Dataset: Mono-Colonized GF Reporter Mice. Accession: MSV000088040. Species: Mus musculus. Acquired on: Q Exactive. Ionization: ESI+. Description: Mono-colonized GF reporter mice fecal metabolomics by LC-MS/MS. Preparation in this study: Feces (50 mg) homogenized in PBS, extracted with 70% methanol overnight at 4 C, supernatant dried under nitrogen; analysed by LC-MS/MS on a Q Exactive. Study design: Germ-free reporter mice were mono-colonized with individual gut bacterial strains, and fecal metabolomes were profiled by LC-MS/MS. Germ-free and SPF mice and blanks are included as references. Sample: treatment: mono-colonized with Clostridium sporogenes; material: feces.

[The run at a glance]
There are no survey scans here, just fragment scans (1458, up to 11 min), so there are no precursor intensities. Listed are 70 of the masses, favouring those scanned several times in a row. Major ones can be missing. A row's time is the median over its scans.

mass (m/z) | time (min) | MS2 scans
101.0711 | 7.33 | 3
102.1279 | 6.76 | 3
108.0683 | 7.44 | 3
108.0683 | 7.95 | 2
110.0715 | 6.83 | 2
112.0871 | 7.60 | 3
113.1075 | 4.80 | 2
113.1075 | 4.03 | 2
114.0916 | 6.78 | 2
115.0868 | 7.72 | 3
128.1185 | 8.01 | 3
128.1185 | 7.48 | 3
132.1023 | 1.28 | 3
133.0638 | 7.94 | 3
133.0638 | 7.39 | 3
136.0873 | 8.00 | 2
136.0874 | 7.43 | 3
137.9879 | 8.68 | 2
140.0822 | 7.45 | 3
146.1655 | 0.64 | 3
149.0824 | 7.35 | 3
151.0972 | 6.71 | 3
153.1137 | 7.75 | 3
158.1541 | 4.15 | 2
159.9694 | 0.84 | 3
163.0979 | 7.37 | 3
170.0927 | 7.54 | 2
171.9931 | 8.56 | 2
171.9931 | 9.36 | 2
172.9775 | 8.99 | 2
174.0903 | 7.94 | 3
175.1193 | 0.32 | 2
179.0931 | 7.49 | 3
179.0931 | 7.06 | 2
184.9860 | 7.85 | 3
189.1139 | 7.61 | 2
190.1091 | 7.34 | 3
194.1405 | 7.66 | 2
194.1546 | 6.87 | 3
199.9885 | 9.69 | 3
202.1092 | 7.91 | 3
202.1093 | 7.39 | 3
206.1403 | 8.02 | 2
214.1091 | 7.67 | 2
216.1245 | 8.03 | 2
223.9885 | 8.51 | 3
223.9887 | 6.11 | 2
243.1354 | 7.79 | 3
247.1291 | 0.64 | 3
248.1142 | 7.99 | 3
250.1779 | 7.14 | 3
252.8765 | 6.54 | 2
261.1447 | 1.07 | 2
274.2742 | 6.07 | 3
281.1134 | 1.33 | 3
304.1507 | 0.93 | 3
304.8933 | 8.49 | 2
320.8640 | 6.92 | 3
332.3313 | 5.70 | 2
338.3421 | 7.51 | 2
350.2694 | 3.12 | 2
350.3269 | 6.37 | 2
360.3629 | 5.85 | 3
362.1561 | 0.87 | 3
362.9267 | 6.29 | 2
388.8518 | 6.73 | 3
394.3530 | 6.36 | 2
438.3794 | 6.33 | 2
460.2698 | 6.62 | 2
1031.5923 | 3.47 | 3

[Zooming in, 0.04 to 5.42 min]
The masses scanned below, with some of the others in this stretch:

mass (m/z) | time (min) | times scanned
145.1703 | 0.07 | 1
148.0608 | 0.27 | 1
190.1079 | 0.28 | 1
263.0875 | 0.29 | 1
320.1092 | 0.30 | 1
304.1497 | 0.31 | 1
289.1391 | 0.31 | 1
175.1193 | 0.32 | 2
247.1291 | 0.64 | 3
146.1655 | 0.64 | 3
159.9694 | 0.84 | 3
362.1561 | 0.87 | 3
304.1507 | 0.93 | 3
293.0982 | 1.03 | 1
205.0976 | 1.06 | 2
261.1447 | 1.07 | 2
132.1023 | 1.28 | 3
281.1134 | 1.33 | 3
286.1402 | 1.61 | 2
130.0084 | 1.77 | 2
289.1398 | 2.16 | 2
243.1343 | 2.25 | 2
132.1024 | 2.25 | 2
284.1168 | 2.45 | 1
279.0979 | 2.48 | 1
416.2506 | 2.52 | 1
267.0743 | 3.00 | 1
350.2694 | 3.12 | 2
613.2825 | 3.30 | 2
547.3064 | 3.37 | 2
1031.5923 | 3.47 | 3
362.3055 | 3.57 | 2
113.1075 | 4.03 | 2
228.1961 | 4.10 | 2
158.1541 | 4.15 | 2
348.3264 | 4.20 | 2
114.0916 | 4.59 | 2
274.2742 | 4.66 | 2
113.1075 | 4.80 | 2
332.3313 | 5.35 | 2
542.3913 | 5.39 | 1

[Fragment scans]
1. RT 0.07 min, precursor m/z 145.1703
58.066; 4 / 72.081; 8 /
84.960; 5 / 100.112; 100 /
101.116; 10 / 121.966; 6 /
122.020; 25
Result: Ion C8H21N2+, likely [M+H]+ of C8H20N2; structure open.
Peaks:
58.066 = C3H8N+ (C5H13N lost)
72.081 = C4H10N+ (C4H11N lost)
100.112 = C6H14N+ (C2H7N lost)

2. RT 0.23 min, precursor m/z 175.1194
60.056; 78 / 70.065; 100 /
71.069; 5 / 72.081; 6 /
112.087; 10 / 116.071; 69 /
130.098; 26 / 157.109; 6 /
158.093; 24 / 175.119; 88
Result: [M+H]+, C6H14N4O2, N=C(N)NCCCC(N)C(=O)O, Arginine [level 2].
Peaks:
70.065 = C4H8N+
72.081 = C4H10N+
112.087 = C5H10N3+ (CH5NO2 lost)
116.071 = C5H10NO2+ (piece *CCCC(N)C(=O)O)
130.098 = C5H12N3O+ (CH3NO lost)
157.109 = C6H13N4O+ (H2O lost)
158.093 = C6H12N3O2+ (NH3 lost)
175.119 = C6H15N4O2+ precursor

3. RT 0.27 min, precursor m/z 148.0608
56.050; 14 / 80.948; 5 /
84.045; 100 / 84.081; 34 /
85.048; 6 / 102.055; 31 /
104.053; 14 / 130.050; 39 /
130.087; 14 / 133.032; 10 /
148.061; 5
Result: glutamic acid, NC(CCC(=O)O)C(=O)O; C5H9NO4, [M+H]+. No standard was run. Class: Carboxylic acids and derivatives.
Peaks:
56.050 = C3H6N+ (C2H4O4 lost)
84.045 = C4H6NO+ (CH2O2 + H2O lost)
102.055 = C4H8NO2+ (CH2O2 lost)
130.050 = C5H8NO3+ (H2O lost)
148.061 = C5H10NO4+ precursor
Structure candidates for C5H9NO4 [M+H]+, most likely first:
99% glutamic acid, NC(CCC(=O)O)C(=O)O
1% other

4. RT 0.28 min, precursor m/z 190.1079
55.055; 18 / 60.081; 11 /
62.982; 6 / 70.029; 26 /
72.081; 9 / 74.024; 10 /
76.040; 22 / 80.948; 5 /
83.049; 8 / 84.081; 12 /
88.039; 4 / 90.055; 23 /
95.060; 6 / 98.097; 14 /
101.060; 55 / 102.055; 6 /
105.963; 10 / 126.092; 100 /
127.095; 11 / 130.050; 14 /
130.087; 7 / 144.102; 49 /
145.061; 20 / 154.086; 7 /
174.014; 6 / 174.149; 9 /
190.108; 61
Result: Composition C8H16NO4+; not identified further.
Peaks:
55.055 = C4H7+
60.081 = C3H10N+
70.029 = C3H4NO+
72.081 = C4H10N+
74.024 = C2H4NO2+
76.040 = C2H6NO2+
83.049 = C5H7O+
84.081 = C5H10N+
88.039 = C3H6NO2+
90.055 = C3H8NO2+
98.097 = C6H12N+ (C2H4O4 lost)
101.060 = C5H9O2+ (C3H7NO2 lost)
102.055 = C4H8NO2+ (C4H8O2 lost)
126.092 = C7H12NO+ (CH2O2 + H2O lost)
130.050 = C5H8NO3+ (C3H8O lost)
130.087 = C6H12NO2+ (C2H4O2 lost)
144.102 = C7H14NO2+ (CH2O2 lost)
154.086 = C8H12NO2+ (2 H2O lost)
190.108 = C8H16NO4+ precursor

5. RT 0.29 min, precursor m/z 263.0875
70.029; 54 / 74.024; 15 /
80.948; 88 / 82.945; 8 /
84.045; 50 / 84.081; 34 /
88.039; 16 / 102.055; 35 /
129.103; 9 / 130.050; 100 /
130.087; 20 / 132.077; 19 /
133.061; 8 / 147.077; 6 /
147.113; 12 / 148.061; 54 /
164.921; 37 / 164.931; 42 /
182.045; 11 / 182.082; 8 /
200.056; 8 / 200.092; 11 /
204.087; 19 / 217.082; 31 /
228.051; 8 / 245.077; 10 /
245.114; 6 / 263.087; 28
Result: Ion C9H15N2O7+, likely [M+H]+ of C9H14N2O7; structure open.
Peaks:
70.029 = C3H4NO+
74.024 = C2H4NO2+
84.045 = C4H6NO+
84.081 = C5H10N+
88.039 = C3H6NO2+
102.055 = C4H8NO2+
129.103 = C6H13N2O+
130.050 = C5H8NO3+
130.087 = C6H12NO2+
133.061 = C4H9N2O3+
147.077 = C5H11N2O3+
147.113 = C6H15N2O2+
148.061 = C5H10NO4+
182.045 = C8H8NO4+
200.056 = C8H10NO5+ (CH5NO2 lost)
204.087 = C8H14NO5+ (CHNO2 lost)
217.082 = C8H13N2O5+ (CH2O2 lost)
228.051 = C9H10NO6+ (H2O + NH3 lost)
245.077 = C9H13N2O6+ (H2O lost)
263.087 = C9H15N2O7+ precursor
Structure candidates for C9H14N2O7 [M+H]+, most likely first:
20% beta-Asp-Glu, NC(CC(=O)NC(CCC(=O)O)C(=O)O)C(=O)O
11% Asp-Glu, NC(CC(=O)O)C(=O)NC(CCC(=O)O)C(=O)O
4% Glutamylaspartate, NC(CCC(=O)NC(CC(=O)O)C(=O)O)C(=O)O
65% other

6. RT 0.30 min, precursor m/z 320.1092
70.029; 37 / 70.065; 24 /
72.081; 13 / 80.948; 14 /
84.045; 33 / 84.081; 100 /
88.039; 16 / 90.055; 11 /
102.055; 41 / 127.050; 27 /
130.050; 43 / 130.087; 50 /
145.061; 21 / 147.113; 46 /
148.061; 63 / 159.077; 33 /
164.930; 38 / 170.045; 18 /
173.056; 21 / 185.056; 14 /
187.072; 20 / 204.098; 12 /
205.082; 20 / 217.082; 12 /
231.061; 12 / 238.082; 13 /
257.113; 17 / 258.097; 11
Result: Ion C11H18N3O8+, likely [M+H]+ of C11H17N3O8; structure open.
Peaks:
70.029 = C3H4NO+
70.065 = C4H8N+
72.081 = C4H10N+
84.045 = C4H6NO+
84.081 = C5H10N+
88.039 = C3H6NO2+
90.055 = C3H8NO2+
102.055 = C4H8NO2+
127.050 = C5H7N2O2+
130.050 = C5H8NO3+
130.087 = C6H12NO2+
145.061 = C5H9N2O3+
147.113 = C6H15N2O2+
148.061 = C5H10NO4+
159.077 = C6H11N2O3+
170.045 = C7H8NO4+
173.056 = C6H9N2O4+
185.056 = C7H9N2O4+
187.072 = C7H11N2O4+
204.098 = C7H14N3O4+
205.082 = C7H13N2O5+
217.082 = C8H13N2O5+
231.061 = C8H11N2O6+ (C3H7NO2 lost)
238.082 = C10H12N3O4+
Structure candidates for C11H17N3O8 [M+H]+, most likely first:
26% Asp-Gly-Glu, NC(CC(=O)O)C(=O)NCC(=O)NC(CCC(=O)O)C(=O)O
74% other

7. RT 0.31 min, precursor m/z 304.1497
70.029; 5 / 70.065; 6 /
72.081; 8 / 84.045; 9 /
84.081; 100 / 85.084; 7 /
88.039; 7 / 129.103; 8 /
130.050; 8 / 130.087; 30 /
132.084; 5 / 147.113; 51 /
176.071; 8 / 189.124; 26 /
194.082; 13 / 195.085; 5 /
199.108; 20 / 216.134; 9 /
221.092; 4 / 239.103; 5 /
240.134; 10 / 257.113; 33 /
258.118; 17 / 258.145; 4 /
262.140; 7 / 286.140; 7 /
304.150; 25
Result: Ion C12H22N3O6+, likely [M+H]+ of C12H21N3O6; structure open.
Peaks:
70.029 = C3H4NO+
70.065 = C4H8N+
72.081 = C4H10N+
84.045 = C4H6NO+
84.081 = C5H10N+
88.039 = C3H6NO2+
129.103 = C6H13N2O+
130.050 = C5H8NO3+
130.087 = C6H12NO2+
147.113 = C6H15N2O2+
176.071 = C10H10NO2+
189.124 = C8H17N2O3+
194.082 = C10H12NO3+
199.108 = C9H15N2O3+
216.134 = C9H18N3O3+ (C3H4O3 lost)
221.092 = C11H13N2O3+
239.103 = C11H15N2O4+
240.134 = C11H18N3O3+ (CH2O2 + H2O lost)
257.113 = C11H17N2O5+ (CH5NO lost)
258.145 = C11H20N3O4+ (CH2O2 lost)
262.140 = C10H20N3O5+ (C2H2O lost)
286.140 = C12H20N3O5+ (H2O lost)
304.150 = C12H22N3O6+ precursor

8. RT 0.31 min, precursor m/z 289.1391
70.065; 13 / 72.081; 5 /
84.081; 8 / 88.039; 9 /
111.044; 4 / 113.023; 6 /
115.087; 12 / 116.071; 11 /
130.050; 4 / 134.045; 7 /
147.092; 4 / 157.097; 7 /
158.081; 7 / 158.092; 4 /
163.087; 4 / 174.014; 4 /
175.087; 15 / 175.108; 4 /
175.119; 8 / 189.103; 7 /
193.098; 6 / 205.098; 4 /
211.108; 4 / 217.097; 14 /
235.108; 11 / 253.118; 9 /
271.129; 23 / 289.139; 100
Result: Level 4: C12H20N2O6 | [M+H]+.
Peaks:
70.065 = C4H8N+
72.081 = C4H10N+
84.081 = C5H10N+
88.039 = C3H6NO2+
111.044 = C6H7O2+
113.023 = C5H5O3+
115.087 = C5H11N2O+
116.071 = C5H10NO2+
130.050 = C5H8NO3+
134.045 = C4H8NO4+
147.092 = C9H11N2+
157.097 = C7H13N2O2+
158.081 = C7H12NO3+
163.087 = C9H11N2O+
175.087 = C10H11N2O+
175.108 = C7H15N2O3+
189.103 = C11H13N2O+
193.098 = C10H13N2O2+
205.098 = C11H13N2O2+
211.108 = C10H15N2O3+ (C2H6O3 lost)
217.097 = C12H13N2O2+
235.108 = C12H15N2O3+ (3 H2O lost)
253.118 = C12H17N2O4+ (2 H2O lost)
271.129 = C12H19N2O5+ (H2O lost)
289.139 = C12H21N2O6+ precursor

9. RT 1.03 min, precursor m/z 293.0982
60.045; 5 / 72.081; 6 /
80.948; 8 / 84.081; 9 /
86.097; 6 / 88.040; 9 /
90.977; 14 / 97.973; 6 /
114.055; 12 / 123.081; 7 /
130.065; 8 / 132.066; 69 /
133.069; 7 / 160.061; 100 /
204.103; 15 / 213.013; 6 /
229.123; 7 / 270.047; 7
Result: [M+H]+ of C10H16N2O8; a weak lead is EDTA, O=C(O)CN(CCN(CC(=O)O)CC(=O)O)CC(=O)O or something close to it. Class: Carboxylic acids and derivatives.
Peaks:
60.045 = C2H6NO+
72.081 = C4H10N+
84.081 = C5H10N+
86.097 = C5H12N+
88.040 = C3H6NO2+
114.055 = C5H8NO2+
123.081 = C8H11O+
130.065 = C9H8N+
132.066 = C5H10NO3+
160.061 = C6H10NO4+
Structure candidates for C10H16N2O8 [M+H]+, most likely first:
34% EDTA, O=C(O)CN(CCN(CC(=O)O)CC(=O)O)CC(=O)O
5% C=COON(CCN(CC(=O)O)CC(=O)O)OOC=C
4% O=CC(O)N(CCN(CC(=O)O)CC(=O)O)CC(=O)O
3% CC(=O)ON(CCN(CC(=O)O)CC(=O)O)CC(=O)O
54% other

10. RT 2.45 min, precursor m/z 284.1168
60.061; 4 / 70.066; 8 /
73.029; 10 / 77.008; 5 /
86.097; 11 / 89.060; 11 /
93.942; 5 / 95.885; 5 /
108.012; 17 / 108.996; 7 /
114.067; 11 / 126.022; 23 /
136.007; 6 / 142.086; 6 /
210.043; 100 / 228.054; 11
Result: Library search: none. Formula candidates: C10H22NO6S+ 0.29. Losses from the precursor: C4H8 to 228.054. By mass alone: 114.067 C4H8N3O+, 89.060 C4H9O2+, 86.097 C5H12N+, 73.029 C3H5O2+, 70.066 C4H8N+.

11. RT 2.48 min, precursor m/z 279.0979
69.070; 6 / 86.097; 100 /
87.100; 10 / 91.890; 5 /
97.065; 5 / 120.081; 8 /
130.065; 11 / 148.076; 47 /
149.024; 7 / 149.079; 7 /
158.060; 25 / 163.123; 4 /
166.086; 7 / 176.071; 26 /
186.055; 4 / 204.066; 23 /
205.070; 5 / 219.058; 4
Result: Tentative composition C13H15N2O5+. Class: Carboxylic acids and derivatives.
Peaks:
69.070 = C5H9+
97.065 = C6H9O+
120.081 = C8H10N+
130.065 = C9H8N+
148.076 = C9H10NO+
149.024 = C8H5O3+
158.060 = C10H8NO+
163.123 = C10H15N2+
166.086 = C9H12NO2+
176.071 = C10H10NO2+
186.055 = C11H8NO2+ (C2H7NO3 lost)
204.066 = C11H10NO3+ (C2H5NO2 lost)

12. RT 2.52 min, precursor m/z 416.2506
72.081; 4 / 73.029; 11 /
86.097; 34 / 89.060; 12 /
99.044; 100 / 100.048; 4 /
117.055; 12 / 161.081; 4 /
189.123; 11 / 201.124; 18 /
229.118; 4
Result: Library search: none. No formula scored well. By mass alone: 117.055 C5H9O3+, 99.044 C5H7O2+, 89.060 C4H9O2+, 86.097 C5H12N+, 73.029 C3H5O2+.

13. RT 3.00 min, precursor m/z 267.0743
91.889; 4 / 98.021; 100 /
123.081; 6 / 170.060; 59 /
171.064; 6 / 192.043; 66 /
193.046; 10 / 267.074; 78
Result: Ion C13H12N2NaO3+, likely [M+Na]+ of C13H12N2O3; structure open. Class: Carboxylic acids and derivatives. A better scan would help confirm this.
Peaks:
98.021 = C2H5NNaO2+
170.060 = C11H8NO+ (C2H4NNaO2 lost)
192.043 = C11H7NNaO+ (C2H5NO2 lost)
267.074 = C13H12N2NaO3+ precursor
Structure candidates for C13H12N2O3 [M+Na]+, most likely first:
13% 2-[3-(1H-indol-2-yl)prop-2-enoylamino]acetic acid, O=C(O)CNC(=O)C=Cc1cc2ccccc2[nH]1
13% Indolyl-3-acryloylglycine, O=C(O)CNC(=O)C=Cc1c[nH]c2ccccc12
74% other

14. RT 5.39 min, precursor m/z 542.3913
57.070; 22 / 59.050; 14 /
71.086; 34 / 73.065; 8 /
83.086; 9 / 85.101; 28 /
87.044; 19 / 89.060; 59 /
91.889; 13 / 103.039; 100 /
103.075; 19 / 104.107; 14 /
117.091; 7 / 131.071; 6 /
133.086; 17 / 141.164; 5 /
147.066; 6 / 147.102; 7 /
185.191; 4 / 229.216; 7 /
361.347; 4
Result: [M+NH4]+ of C26H52O10; a weak lead is CCCCCCCCCCOCCOCCOCCOCCOCCOCCOCCOCC(=O)O or something close to it. Class: Carboxylic acids and derivatives.
Peaks:
57.070 = C4H9+
59.050 = C3H7O+
71.086 = C5H11+
73.065 = C4H9O+
83.086 = C6H11+
85.101 = C6H13+
87.044 = C4H7O2+
89.060 = C4H9O2+
103.039 = C4H7O3+
103.075 = C5H11O2+
117.091 = C6H13O2+
131.071 = C6H11O3+
133.086 = C6H13O3+
141.164 = C10H21+
147.066 = C6H11O4+
147.102 = C7H15O3+
185.191 = C12H25O+
229.216 = C14H29O2+
361.347 = C25H45O+

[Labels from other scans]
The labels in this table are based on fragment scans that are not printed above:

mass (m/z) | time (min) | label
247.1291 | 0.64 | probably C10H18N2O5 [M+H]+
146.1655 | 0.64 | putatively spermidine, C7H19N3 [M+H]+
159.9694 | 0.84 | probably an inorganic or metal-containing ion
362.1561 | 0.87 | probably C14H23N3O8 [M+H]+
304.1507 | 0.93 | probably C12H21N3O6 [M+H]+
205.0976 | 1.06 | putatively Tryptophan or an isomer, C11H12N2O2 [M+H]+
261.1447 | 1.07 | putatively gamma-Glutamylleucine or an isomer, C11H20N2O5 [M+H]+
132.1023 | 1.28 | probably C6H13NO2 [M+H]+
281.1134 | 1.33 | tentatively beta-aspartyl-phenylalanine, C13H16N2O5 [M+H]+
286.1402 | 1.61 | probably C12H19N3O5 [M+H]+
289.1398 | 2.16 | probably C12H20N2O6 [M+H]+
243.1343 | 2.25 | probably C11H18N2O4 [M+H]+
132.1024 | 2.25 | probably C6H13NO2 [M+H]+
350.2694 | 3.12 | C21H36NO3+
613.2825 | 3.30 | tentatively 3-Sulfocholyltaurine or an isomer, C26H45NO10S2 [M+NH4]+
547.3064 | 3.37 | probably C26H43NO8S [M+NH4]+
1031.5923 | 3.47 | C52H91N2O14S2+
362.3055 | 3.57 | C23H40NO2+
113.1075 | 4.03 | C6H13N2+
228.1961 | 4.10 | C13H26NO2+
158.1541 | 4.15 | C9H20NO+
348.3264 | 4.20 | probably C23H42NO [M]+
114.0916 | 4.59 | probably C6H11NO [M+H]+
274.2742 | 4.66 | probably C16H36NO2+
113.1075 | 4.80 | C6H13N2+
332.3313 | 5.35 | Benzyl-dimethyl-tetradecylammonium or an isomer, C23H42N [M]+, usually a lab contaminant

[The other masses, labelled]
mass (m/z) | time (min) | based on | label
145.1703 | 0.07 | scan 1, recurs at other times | probably C8H20N2 [M+H]+ (perhaps background, or a peak's tail)
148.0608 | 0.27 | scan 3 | glutamic acid, C5H9NO4 [M+H]+
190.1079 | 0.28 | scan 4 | C8H16NO4+
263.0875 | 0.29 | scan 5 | probably C9H14N2O7 [M+H]+
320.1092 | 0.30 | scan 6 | probably C11H17N3O8 [M+H]+
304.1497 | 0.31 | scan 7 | probably C12H21N3O6 [M+H]+
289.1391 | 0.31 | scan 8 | probably C12H20N2O6 [M+H]+
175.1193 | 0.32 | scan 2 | putatively Arginine, C6H14N4O2 [M+H]+
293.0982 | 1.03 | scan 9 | tentatively EDTA or an isomer, C10H16N2O8 [M+H]+, usually a lab contaminant
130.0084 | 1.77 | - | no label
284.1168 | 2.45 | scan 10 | no label
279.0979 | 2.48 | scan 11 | tentatively C13H15N2O5+
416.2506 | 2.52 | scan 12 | no label
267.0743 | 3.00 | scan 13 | probably C13H12N2O3 [M+Na]+
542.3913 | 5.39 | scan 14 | tentatively CCCCCCCCCCOCCOCCOCCOCCOCCOCCOCCOCC(=O)O or an isomer, C26H52O10 [M+NH4]+, usually a lab contaminant